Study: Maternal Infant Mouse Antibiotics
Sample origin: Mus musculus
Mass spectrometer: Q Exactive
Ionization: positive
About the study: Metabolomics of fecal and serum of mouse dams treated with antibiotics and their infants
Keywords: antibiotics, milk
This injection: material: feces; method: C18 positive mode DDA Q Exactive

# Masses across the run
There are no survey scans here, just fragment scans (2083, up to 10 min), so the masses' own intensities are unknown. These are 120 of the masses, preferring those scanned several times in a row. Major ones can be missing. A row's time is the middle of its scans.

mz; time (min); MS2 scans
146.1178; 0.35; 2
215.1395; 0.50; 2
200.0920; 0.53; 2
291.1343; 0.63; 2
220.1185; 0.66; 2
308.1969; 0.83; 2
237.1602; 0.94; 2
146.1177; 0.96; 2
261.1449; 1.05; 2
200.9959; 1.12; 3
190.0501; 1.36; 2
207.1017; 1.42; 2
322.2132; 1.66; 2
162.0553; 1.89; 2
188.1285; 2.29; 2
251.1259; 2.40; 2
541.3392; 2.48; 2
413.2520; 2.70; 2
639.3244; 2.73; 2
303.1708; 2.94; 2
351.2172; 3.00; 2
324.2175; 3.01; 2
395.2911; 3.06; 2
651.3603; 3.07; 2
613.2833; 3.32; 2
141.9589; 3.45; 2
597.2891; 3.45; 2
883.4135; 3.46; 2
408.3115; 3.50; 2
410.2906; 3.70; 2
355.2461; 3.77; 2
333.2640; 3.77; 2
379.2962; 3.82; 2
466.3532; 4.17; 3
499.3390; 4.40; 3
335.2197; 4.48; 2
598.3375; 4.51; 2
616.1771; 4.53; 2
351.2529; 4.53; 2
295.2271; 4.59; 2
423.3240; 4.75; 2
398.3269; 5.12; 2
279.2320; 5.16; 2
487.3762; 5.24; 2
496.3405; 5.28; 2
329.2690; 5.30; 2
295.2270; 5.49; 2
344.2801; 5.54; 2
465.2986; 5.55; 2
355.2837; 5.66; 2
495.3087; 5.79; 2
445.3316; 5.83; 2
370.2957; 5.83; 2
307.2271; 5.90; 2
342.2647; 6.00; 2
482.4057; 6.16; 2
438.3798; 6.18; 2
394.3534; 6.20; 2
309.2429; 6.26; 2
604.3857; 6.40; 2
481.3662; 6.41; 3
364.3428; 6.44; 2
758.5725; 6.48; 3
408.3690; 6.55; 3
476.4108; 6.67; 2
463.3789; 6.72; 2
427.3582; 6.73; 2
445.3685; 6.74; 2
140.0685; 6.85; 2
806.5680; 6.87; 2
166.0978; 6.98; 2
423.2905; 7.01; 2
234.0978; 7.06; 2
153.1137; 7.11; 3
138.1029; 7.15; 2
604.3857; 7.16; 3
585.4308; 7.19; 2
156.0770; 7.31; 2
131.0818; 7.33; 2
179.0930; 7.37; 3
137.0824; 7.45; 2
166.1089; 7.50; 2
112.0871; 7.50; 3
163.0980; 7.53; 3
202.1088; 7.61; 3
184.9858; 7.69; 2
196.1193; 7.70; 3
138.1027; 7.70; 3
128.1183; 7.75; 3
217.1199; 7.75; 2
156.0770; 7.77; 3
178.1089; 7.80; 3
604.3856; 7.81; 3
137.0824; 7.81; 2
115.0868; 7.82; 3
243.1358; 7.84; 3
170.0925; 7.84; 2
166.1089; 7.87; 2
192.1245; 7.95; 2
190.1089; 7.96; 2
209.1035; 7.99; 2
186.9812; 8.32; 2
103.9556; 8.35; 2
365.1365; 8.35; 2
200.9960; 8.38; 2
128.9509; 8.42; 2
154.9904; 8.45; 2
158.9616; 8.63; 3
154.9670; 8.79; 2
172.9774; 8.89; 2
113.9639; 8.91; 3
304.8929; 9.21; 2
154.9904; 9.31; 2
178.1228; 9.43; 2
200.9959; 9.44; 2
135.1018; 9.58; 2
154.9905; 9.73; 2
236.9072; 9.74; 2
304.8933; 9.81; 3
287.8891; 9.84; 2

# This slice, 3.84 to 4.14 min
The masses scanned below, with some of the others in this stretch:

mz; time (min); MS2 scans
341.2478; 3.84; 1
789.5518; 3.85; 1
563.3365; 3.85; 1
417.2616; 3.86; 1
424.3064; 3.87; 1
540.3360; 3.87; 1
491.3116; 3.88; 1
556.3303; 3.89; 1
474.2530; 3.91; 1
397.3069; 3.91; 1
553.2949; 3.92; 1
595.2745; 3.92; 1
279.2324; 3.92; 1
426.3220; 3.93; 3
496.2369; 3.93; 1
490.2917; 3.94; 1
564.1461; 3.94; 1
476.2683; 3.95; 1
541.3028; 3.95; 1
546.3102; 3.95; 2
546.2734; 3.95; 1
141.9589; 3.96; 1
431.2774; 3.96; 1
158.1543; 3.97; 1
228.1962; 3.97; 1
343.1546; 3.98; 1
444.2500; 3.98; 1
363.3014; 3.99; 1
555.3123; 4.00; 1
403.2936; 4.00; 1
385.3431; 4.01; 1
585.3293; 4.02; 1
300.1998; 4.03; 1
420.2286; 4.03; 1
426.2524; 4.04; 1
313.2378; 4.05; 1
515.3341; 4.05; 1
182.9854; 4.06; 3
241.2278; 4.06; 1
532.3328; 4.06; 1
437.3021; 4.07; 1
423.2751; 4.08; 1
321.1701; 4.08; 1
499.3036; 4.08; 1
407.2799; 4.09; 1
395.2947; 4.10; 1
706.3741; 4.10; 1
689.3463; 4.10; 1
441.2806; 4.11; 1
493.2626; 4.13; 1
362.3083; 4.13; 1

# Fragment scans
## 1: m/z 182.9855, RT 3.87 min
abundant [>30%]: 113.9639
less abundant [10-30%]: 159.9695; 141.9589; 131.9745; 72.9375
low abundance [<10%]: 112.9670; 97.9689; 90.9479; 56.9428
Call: Reads as inorganic or metal-containing ion. Confidence 0.80.

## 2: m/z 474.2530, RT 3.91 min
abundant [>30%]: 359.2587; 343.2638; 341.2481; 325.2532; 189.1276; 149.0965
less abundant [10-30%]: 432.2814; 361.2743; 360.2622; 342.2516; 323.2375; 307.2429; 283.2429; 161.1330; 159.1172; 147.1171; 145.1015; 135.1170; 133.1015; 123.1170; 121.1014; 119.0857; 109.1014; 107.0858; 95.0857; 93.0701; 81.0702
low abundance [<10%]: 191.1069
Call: Low-mass fragments fit 161.1330 C12H17+, 159.1172 C12H15+, 149.0965 C10H13O+, 147.1171 C11H15+, 145.1015 C11H13+, 135.1170 C10H15+, 133.1015 C10H13+, 123.1170 C9H15+, 119.0857 C9H11+, 109.1014 C8H13+, 107.0858 C8H11+, 95.0857 C7H11+, 93.0701 C7H9+, 81.0702 C6H9+.

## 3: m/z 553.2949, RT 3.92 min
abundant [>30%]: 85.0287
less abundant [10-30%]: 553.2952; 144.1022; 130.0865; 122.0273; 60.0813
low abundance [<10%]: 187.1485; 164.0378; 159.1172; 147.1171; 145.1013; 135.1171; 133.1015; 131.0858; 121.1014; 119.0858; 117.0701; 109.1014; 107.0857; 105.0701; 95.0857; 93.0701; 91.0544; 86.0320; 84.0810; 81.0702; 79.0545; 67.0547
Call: Candidate ion formulas, none certain: C28H45N2O7S+, score 0.67. Under C28H45N2O7S+: assigned product ions: 187.1485 C14H19+, 145.1013 C11H13+, 144.1022 C7H14NO2+, 133.1015 C10H13+, 131.0858 C10H11+, 130.0865 C6H12NO2+, 122.0273 C3H8NO2S+, 119.0858 C9H11+, 117.0701 C9H9+, 109.1014 C8H13+, 107.0857 C8H11+, 105.0701 C8H9+, 95.0857 C7H11+, 93.0701 C7H9+, 91.0544 C7H7+, 85.0287 C4H5O2+, 84.0810 C5H10N+, 81.0702 C6H9+, 79.0545 C6H7+, 67.0547 C5H7+, 60.0813 C3H10N+.

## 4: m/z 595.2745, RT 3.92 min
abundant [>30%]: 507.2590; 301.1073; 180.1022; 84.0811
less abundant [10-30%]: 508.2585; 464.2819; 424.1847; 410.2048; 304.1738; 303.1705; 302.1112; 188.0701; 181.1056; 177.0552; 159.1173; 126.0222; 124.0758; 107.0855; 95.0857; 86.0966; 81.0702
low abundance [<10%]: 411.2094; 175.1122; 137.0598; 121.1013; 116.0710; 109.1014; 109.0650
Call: Low-mass fragments fit 159.1173 C12H15+, 124.0758 C7H10NO+, 116.0710 C5H10NO2+, 109.1014 C8H13+, 109.0650 C7H9O+, 107.0855 C8H11+, 95.0857 C7H11+, 86.0966 C5H12N+, 84.0811 C5H10N+, 81.0702 C6H9+. Commonly read as 84.0811 (lysine or pipecolate immonium), though other structures fit.

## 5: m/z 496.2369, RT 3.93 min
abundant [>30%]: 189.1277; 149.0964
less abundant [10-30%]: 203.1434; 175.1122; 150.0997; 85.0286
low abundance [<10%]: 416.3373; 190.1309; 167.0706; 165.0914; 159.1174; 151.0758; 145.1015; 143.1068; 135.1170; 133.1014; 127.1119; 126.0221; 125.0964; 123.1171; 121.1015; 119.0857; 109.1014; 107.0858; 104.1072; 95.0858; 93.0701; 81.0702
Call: Low-mass fragments fit 167.0706 C9H11O3+, 165.0914 C10H13O2+, 149.0964 C10H13O+, 135.1170 C10H15+, 127.1119 C8H15O+, 123.1171 C9H15+, 109.1014 C8H13+, 107.0858 C8H11+, 95.0858 C7H11+, 85.0286 C4H5O2+, 81.0702 C6H9+. Candidate ion formulas, none certain: C28H35ClN3O3+, score 0.21.

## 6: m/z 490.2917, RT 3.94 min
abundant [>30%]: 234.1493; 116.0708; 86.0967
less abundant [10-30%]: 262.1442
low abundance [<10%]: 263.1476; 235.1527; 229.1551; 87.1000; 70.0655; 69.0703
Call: Ion formula probably C26H40N3O6+. Confidence 0.86. Class: Carboxylic acids and derivatives.
Assigned peaks: 262.1442: C15H20NO3+; 234.1493: C14H20NO2+; 229.1551: C11H21N2O3+; 116.0708: C5H10NO2+; 86.0967: C5H12N+; 70.0655: C4H8N+; 69.0703: C5H9+

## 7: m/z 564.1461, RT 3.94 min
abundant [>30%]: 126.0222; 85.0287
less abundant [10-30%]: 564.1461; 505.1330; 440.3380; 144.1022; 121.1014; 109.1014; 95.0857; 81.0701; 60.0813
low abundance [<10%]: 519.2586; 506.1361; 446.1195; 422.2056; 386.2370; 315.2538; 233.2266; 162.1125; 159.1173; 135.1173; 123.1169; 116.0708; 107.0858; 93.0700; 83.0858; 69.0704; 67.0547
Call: Low-mass fragments fit 162.1125 C7H16NO3+, 144.1022 C7H14NO2+, 135.1173 C10H15+, 123.1169 C9H15+, 116.0708 C5H10NO2+, 109.1014 C8H13+, 107.0858 C8H11+, 95.0857 C7H11+, 85.0287 C4H5O2+, 83.0858 C6H11+, 81.0701 C6H9+, 69.0704 C5H9+, 67.0547 C5H7+, 60.0813 C3H10N+. Commonly read as 85.0287 (the acylcarnitine marker), though other structures fit.

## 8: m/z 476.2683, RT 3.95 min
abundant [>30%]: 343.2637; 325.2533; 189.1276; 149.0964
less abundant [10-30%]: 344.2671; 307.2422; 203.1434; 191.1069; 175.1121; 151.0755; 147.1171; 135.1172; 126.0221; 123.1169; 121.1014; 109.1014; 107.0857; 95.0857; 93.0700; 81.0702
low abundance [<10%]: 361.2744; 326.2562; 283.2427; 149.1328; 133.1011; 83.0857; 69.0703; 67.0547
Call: C23H42NO7S+; most likely C23H38O7S as [M+NH4]+. No structure assigned. Confidence 0.88. Class: Steroids and steroid derivatives. This scan alone may not settle the call.
Assigned peaks: 283.2427: C21H31+; 203.1434: C14H19O+; 191.1069: C12H15O2+; 189.1276: C13H17O+; 175.1121: C12H15O+; 151.0755: C9H11O2+; 149.1328: C11H17+; 149.0964: C10H13O+; 147.1171: C11H15+; 135.1172: C10H15+; 133.1011: C10H13+; 123.1169: C9H15+; 109.1014: C8H13+; 107.0857: C8H11+; 95.0857: C7H11+; 93.0700: C7H9+; 83.0857: C6H11+; 81.0702: C6H9+; 69.0703: C5H9+; 67.0547: C5H7+
Candidates for C23H38O7S [M+NH4]+, with the chance of each: CC(CC(=O)O)C1CCC2C3C(O)CC4CC(OS(=O)(=O)O)CCC4(C)C3CCC12C (in silico) 5%; CC(CC(=O)O)C1CCC2C3C(OS(=O)(=O)O)CC4CC(O)CCC4(C)C3CCC12C (in silico) 5%; Deoxycholic acid 3-sulfate, CC(CCC(=O)O)C1CCC2C3CCC4CC(OS(=O)(=O)O)CCC4(C)C3CC(O)C12 3%; other 87%

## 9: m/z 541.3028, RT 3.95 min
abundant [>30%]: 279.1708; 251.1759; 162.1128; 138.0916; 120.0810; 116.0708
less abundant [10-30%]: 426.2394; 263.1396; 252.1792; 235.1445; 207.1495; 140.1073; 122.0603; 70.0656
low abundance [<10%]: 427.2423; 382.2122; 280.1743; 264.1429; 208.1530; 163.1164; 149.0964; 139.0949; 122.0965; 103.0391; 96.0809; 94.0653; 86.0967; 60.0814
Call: Ion formula probably C29H41N4O6+. This scan alone may not settle the call. Confidence 0.73.
Assigned peaks: 426.2394: C24H32N3O4+; 279.1708: C15H23N2O3+; 263.1396: C14H19N2O3+; 251.1759: C14H23N2O2+; 235.1445: C13H19N2O2+; 207.1495: C12H19N2O+; 162.1128: C7H16NO3+; 140.1073: C8H14NO+; 138.0916: C8H12NO+; 122.0603: C7H8NO+; 120.0810: C8H10N+; 116.0708: C5H10NO2+; 94.0653: C6H8N+; 70.0656: C4H8N+

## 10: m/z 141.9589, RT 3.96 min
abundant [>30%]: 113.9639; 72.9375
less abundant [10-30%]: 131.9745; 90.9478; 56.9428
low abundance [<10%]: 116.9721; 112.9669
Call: Reads as inorganic or metal-containing ion. Confidence 0.80.

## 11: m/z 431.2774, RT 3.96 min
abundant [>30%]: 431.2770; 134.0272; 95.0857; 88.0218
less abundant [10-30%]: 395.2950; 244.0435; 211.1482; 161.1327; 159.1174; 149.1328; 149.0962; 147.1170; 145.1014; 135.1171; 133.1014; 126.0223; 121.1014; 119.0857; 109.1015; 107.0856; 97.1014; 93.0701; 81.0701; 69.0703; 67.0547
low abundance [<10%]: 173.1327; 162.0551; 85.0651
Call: Ion formula probably C24H40NaO5+. Confidence 0.70.
Assigned peaks: 431.2770: C24H40NaO5+ (precursor); 211.1482: C16H19+; 173.1327: C13H17+; 161.1327: C12H17+; 159.1174: C12H15+; 149.1328: C11H17+; 149.0962: C10H13O+; 147.1170: C11H15+; 145.1014: C11H13+; 135.1171: C10H15+; 133.1014: C10H13+; 119.0857: C9H11+; 109.1015: C8H13+; 107.0856: C8H11+; 97.1014: C7H13+; 95.0857: C7H11+; 93.0701: C7H9+; 85.0651: C5H9O+; 81.0701: C6H9+; 69.0703: C5H9+; 67.0547: C5H7+

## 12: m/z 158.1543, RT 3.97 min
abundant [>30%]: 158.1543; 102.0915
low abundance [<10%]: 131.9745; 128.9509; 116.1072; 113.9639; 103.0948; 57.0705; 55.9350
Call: Composition C9H20NO+; not identified further. This scan alone may not settle the call. Confidence 0.98.
Assigned peaks: 158.1543: C9H20NO+ (precursor); 102.0915: C5H12NO+; 57.0705: C4H9+

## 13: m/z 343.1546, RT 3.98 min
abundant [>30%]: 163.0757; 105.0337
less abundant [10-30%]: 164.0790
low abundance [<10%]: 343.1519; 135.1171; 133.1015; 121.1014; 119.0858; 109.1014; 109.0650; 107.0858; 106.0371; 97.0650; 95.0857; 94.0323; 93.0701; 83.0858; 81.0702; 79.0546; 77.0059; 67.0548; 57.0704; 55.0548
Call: [M+H]+ of C20H22O5; best candidate, uncertain: Di(propylene glycol) dibenzoate, CC(COCC(C)OC(=O)c1ccccc1)OC(=O)c1ccccc1. Confidence 0.58. Class: Benzene and substituted derivatives.
Assigned peaks: 343.1519: C20H23O5+ (precursor); 163.0757: C10H11O2+; 105.0337: C7H5O+; 95.0857: C7H11+; 81.0702: C6H9+
Candidates for C20H22O5 [M+H]+, with the chance of each: Di(propylene glycol) dibenzoate, CC(COCC(C)OC(=O)c1ccccc1)OC(=O)c1ccccc1 58%; 2-(2-benzoyloxypropoxy)propyl benzoate, CC(COC(=O)c1ccccc1)OCC(C)OC(=O)c1ccccc1 11%; 3-(3-benzoyloxypropoxy)propyl benzoate, O=C(OCCCOCCCOC(=O)c1ccccc1)c1ccccc1 10%; 2-(1-benzoyloxypropan-2-yloxy)propyl benzoate, CC(COC(=O)c1ccccc1)OC(C)COC(=O)c1ccccc1 9%; other 12%

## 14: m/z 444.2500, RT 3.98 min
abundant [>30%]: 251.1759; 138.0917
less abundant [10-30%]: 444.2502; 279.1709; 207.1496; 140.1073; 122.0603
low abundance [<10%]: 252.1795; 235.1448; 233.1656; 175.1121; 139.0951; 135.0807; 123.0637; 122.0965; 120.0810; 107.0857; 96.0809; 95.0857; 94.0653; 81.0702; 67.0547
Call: Candidate ion formulas, none certain: C24H34N3O5+, score 0.77. The first would be C24H33N3O5 as [M+H]+. Under C24H34N3O5+: fragments: 279.1709 C15H23N2O3+, 251.1759 C14H23N2O2+, 235.1448 C13H19N2O2+, 207.1496 C12H19N2O+, 140.1073 C8H14NO+, 138.0917 C8H12NO+, 122.0603 C7H8NO+, 120.0810 C8H10N+, 94.0653 C6H8N+.

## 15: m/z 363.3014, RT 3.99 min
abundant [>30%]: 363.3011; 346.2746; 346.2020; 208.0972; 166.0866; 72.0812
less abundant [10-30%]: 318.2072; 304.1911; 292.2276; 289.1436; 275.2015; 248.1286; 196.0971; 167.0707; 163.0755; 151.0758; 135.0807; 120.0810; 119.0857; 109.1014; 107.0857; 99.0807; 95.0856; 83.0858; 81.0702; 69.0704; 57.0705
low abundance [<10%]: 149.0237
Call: Ion formula probably C22H39N2O2+. Confidence 0.74.
Assigned peaks: 363.3011: C22H39N2O2+ (precursor); 346.2746: C22H36NO2+; 292.2276: C18H30NO2+; 275.2015: C18H27O2+; 166.0866: C9H12NO2+; 163.0755: C10H11O2+; 151.0758: C9H11O2+; 135.0807: C9H11O+; 120.0810: C8H10N+; 119.0857: C9H11+; 109.1014: C8H13+; 107.0857: C8H11+; 99.0807: C6H11O+; 95.0856: C7H11+; 83.0858: C6H11+; 81.0702: C6H9+; 72.0812: C4H10N+; 69.0704: C5H9+; 57.0705: C4H9+

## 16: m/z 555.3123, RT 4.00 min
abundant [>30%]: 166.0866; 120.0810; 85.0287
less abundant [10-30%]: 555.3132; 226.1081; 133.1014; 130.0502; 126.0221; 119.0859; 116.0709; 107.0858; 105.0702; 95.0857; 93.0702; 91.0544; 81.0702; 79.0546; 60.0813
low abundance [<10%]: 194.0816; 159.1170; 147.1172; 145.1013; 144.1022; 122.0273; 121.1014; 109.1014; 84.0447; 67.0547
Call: Low-mass fragments fit 166.0866 C9H12NO2+, 159.1170 C12H15+, 147.1172 C11H15+, 145.1013 C11H13+, 144.1022 C7H14NO2+, 133.1014 C10H13+, 130.0502 C5H8NO3+, 120.0810 C8H10N+, 119.0859 C9H11+, 116.0709 C5H10NO2+, 109.1014 C8H13+, 107.0858 C8H11+, 105.0702 C8H9+, 95.0857 C7H11+, 93.0702 C7H9+, 91.0544 C7H7+, 85.0287 C4H5O2+, 84.0447 C4H6NO+, 81.0702 C6H9+, 79.0546 C6H7+, 67.0547 C5H7+, 60.0813 C3H10N+. Commonly read as 120.0810 (phenylalanine immonium), 85.0287 (the acylcarnitine marker), though other structures fit.

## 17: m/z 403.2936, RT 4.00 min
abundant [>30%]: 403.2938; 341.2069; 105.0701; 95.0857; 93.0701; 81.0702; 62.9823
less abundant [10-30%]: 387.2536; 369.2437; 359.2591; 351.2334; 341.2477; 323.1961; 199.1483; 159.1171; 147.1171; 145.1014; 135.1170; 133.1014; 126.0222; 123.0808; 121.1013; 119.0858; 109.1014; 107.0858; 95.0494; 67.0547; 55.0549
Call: Ion formula probably C22H40N2NaO3+. Another ion of the same compound would help confirm this. Confidence 0.83.
Assigned peaks: 403.2938: C22H40N2NaO3+ (precursor); 199.1483: C15H19+; 159.1171: C12H15+; 147.1171: C11H15+; 145.1014: C11H13+; 135.1170: C10H15+; 133.1014: C10H13+; 123.0808: C8H11O+; 119.0858: C9H11+; 109.1014: C8H13+; 107.0858: C8H11+; 105.0701: C8H9+; 95.0857: C7H11+; 95.0494: C6H7O+; 93.0701: C7H9+; 81.0702: C6H9+; 67.0547: C5H7+; 55.0549: C4H7+

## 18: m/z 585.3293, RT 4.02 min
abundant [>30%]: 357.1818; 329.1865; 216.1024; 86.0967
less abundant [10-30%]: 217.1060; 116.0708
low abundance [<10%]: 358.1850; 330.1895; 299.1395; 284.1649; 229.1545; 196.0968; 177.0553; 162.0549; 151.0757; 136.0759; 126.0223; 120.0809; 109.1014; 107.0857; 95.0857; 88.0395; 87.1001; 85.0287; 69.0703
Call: Low-mass fragments fit 116.0708 C5H10NO2+, 86.0967 C5H12N+. Commonly read as 86.0967 (leucine or isoleucine immonium), though other structures fit. Candidate ion formulas, none certain: C31H45N4O7+, score 0.21.

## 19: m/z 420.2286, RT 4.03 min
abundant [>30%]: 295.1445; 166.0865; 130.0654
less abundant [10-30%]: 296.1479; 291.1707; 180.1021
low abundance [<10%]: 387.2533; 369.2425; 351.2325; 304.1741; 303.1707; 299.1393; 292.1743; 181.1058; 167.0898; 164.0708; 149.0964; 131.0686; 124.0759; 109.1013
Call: Ion formula probably C25H30N3O3+. Confidence 0.61.
Assigned peaks: 303.1707: C17H23N2O3+; 295.1445: C18H19N2O2+; 291.1707: C16H23N2O3+; 180.1021: C10H14NO2+; 166.0865: C9H12NO2+; 130.0654: C9H8N+

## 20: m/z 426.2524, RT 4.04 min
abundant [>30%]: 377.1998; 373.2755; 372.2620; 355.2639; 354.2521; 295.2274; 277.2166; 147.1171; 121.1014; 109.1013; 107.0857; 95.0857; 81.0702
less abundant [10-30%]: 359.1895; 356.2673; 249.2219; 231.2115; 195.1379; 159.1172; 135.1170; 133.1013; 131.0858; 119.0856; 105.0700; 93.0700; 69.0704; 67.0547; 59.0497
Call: C19H40NO7S+; most likely C19H36O7S as [M+NH4]+. No structure assigned. Confidence 0.73.
Assigned peaks: 377.1998: C18H33O6S+; 359.1895: C18H31O5S+; 295.2274: C18H31O3+; 277.2166: C18H29O2+; 249.2219: C17H29O+; 231.2115: C17H27+; 195.1379: C12H19O2+; 159.1172: C12H15+; 147.1171: C11H15+; 135.1170: C10H15+; 133.1013: C10H13+; 131.0858: C10H11+; 119.0856: C9H11+; 109.1013: C8H13+; 107.0857: C8H11+; 105.0700: C8H9+; 95.0857: C7H11+; 93.0700: C7H9+; 81.0702: C6H9+; 69.0704: C5H9+; 67.0547: C5H7+; 59.0497: C3H7O+

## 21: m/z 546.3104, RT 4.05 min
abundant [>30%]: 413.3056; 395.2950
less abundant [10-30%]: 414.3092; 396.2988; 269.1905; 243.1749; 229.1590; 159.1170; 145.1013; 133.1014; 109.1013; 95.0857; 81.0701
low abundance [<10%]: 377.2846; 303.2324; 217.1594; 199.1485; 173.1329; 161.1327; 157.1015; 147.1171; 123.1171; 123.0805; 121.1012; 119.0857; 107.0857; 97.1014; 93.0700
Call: Ion formula probably C27H48NO8S+.

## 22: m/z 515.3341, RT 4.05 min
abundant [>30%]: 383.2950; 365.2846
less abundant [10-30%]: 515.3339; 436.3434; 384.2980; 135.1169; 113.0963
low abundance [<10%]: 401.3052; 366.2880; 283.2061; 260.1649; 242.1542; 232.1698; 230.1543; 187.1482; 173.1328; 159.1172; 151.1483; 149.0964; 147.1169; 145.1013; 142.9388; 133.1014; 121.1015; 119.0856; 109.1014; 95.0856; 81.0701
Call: Ion formula probably C29H48NaO6+. This scan alone may not settle the call. Confidence 0.76.
Assigned peaks: 515.3339: C29H48NaO6+ (precursor); 401.3052: C26H41O3+; 383.2950: C26H39O2+; 365.2846: C26H37O+; 283.2061: C20H27O+; 187.1482: C14H19+; 173.1328: C13H17+; 159.1172: C12H15+; 151.1483: C11H19+; 149.0964: C10H13O+; 147.1169: C11H15+; 145.1013: C11H13+; 135.1169: C10H15+; 133.1014: C10H13+; 119.0856: C9H11+; 113.0963: C7H13O+; 109.1014: C8H13+; 95.0856: C7H11+; 81.0701: C6H9+

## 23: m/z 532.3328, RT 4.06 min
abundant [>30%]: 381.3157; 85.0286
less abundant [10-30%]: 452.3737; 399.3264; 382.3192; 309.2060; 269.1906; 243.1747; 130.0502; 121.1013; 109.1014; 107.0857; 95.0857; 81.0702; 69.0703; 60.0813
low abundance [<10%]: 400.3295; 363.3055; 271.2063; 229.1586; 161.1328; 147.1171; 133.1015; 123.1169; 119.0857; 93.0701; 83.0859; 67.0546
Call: Low-mass fragments fit 161.1328 C12H17+, 147.1171 C11H15+, 133.1015 C10H13+, 130.0502 C5H8NO3+, 123.1169 C9H15+, 119.0857 C9H11+, 109.1014 C8H13+, 107.0857 C8H11+, 95.0857 C7H11+, 93.0701 C7H9+, 85.0286 C4H5O2+, 83.0859 C6H11+, 81.0702 C6H9+, 69.0703 C5H9+, 67.0546 C5H7+, 60.0813 C3H10N+. Commonly read as 85.0286 (the acylcarnitine marker), though other structures fit.

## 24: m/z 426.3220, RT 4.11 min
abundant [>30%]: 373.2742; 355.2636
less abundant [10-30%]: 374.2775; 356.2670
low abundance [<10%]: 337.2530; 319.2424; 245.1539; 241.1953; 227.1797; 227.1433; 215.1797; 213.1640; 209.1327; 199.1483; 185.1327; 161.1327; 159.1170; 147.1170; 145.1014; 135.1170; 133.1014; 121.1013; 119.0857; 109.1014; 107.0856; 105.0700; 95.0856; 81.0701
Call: Neutral formula C24H40O5 ([M+NH4]+); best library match cholic acid, SMILES CC(CCC(=O)O)C1CCC2C3C(O)CC4CC(O)CCC4(C)C3CC(O)C12C.
Assigned peaks: 373.2742: C24H37O3+; 355.2636: C24H35O2+; 337.2530: C24H33O+; 227.1797: C17H23+; 227.1433: C16H19O+; 213.1640: C16H21+; 209.1327: C16H17+; 199.1483: C15H19+; 185.1327: C14H17+; 161.1327: C12H17+; 159.1170: C12H15+; 147.1170: C11H15+; 145.1014: C11H13+; 135.1170: C10H15+; 133.1014: C10H13+; 119.0857: C9H11+; 107.0856: C8H11+; 105.0700: C8H9+; 95.0856: C7H11+; 81.0701: C6H9+

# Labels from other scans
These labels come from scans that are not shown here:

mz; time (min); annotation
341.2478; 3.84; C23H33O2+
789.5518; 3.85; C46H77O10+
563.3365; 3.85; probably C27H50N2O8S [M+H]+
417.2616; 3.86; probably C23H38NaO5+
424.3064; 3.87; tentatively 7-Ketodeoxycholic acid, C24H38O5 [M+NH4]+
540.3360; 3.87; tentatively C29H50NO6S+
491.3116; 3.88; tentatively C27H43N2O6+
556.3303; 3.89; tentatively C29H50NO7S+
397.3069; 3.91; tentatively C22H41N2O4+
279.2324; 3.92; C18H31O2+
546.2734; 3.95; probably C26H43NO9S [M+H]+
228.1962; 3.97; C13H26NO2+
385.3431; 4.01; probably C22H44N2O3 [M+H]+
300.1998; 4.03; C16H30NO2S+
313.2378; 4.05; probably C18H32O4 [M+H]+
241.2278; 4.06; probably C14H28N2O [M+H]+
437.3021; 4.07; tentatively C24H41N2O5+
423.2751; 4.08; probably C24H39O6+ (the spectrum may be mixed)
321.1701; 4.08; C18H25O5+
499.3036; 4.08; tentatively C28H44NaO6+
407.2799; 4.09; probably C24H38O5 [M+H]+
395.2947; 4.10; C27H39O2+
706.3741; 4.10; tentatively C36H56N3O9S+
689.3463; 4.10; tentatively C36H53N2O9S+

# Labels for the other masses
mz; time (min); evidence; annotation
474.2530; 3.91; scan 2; unlabelled
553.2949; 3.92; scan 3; unlabelled
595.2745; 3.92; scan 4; unlabelled
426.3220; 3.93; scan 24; putatively cholic acid, C24H40O5 [M+NH4]+
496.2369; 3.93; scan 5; unlabelled
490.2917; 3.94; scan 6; tentatively C26H40N3O6+
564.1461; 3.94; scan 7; unlabelled
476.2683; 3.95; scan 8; probably C23H38O7S [M+NH4]+
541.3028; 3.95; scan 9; tentatively C29H41N4O6+
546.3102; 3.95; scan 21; tentatively C27H48NO8S+
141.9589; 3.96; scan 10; probably an inorganic or metal-containing ion
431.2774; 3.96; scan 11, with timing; probably [M+Na]+ of the molecule that gives 426.3220 (putatively cholic acid)
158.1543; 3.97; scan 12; probably C9H20NO+
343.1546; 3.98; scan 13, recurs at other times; tentatively Di(propylene glycol) dibenzoate, C20H22O5 [M+H]+, usually a lab contaminant (perhaps background, or a peak's tail)
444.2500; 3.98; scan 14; unlabelled
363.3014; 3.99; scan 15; tentatively C22H39N2O2+
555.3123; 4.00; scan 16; unlabelled
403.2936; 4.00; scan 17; tentatively C22H40N2NaO3+
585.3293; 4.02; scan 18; unlabelled
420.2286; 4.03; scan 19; tentatively C25H30N3O3+
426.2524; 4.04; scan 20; probably C19H36O7S [M+NH4]+
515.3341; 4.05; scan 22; tentatively C29H48NaO6+
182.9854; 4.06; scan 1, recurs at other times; probably an inorganic or metal-containing ion (perhaps background, or a peak's tail)
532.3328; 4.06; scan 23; unlabelled
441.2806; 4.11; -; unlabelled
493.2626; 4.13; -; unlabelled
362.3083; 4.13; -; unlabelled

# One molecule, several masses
- At 3.93 min, 2 masses probably come from one molecule, putatively cholic acid (C24H40O5): 426.3220 [M+NH4]+ and 431.2774 [M+Na]+.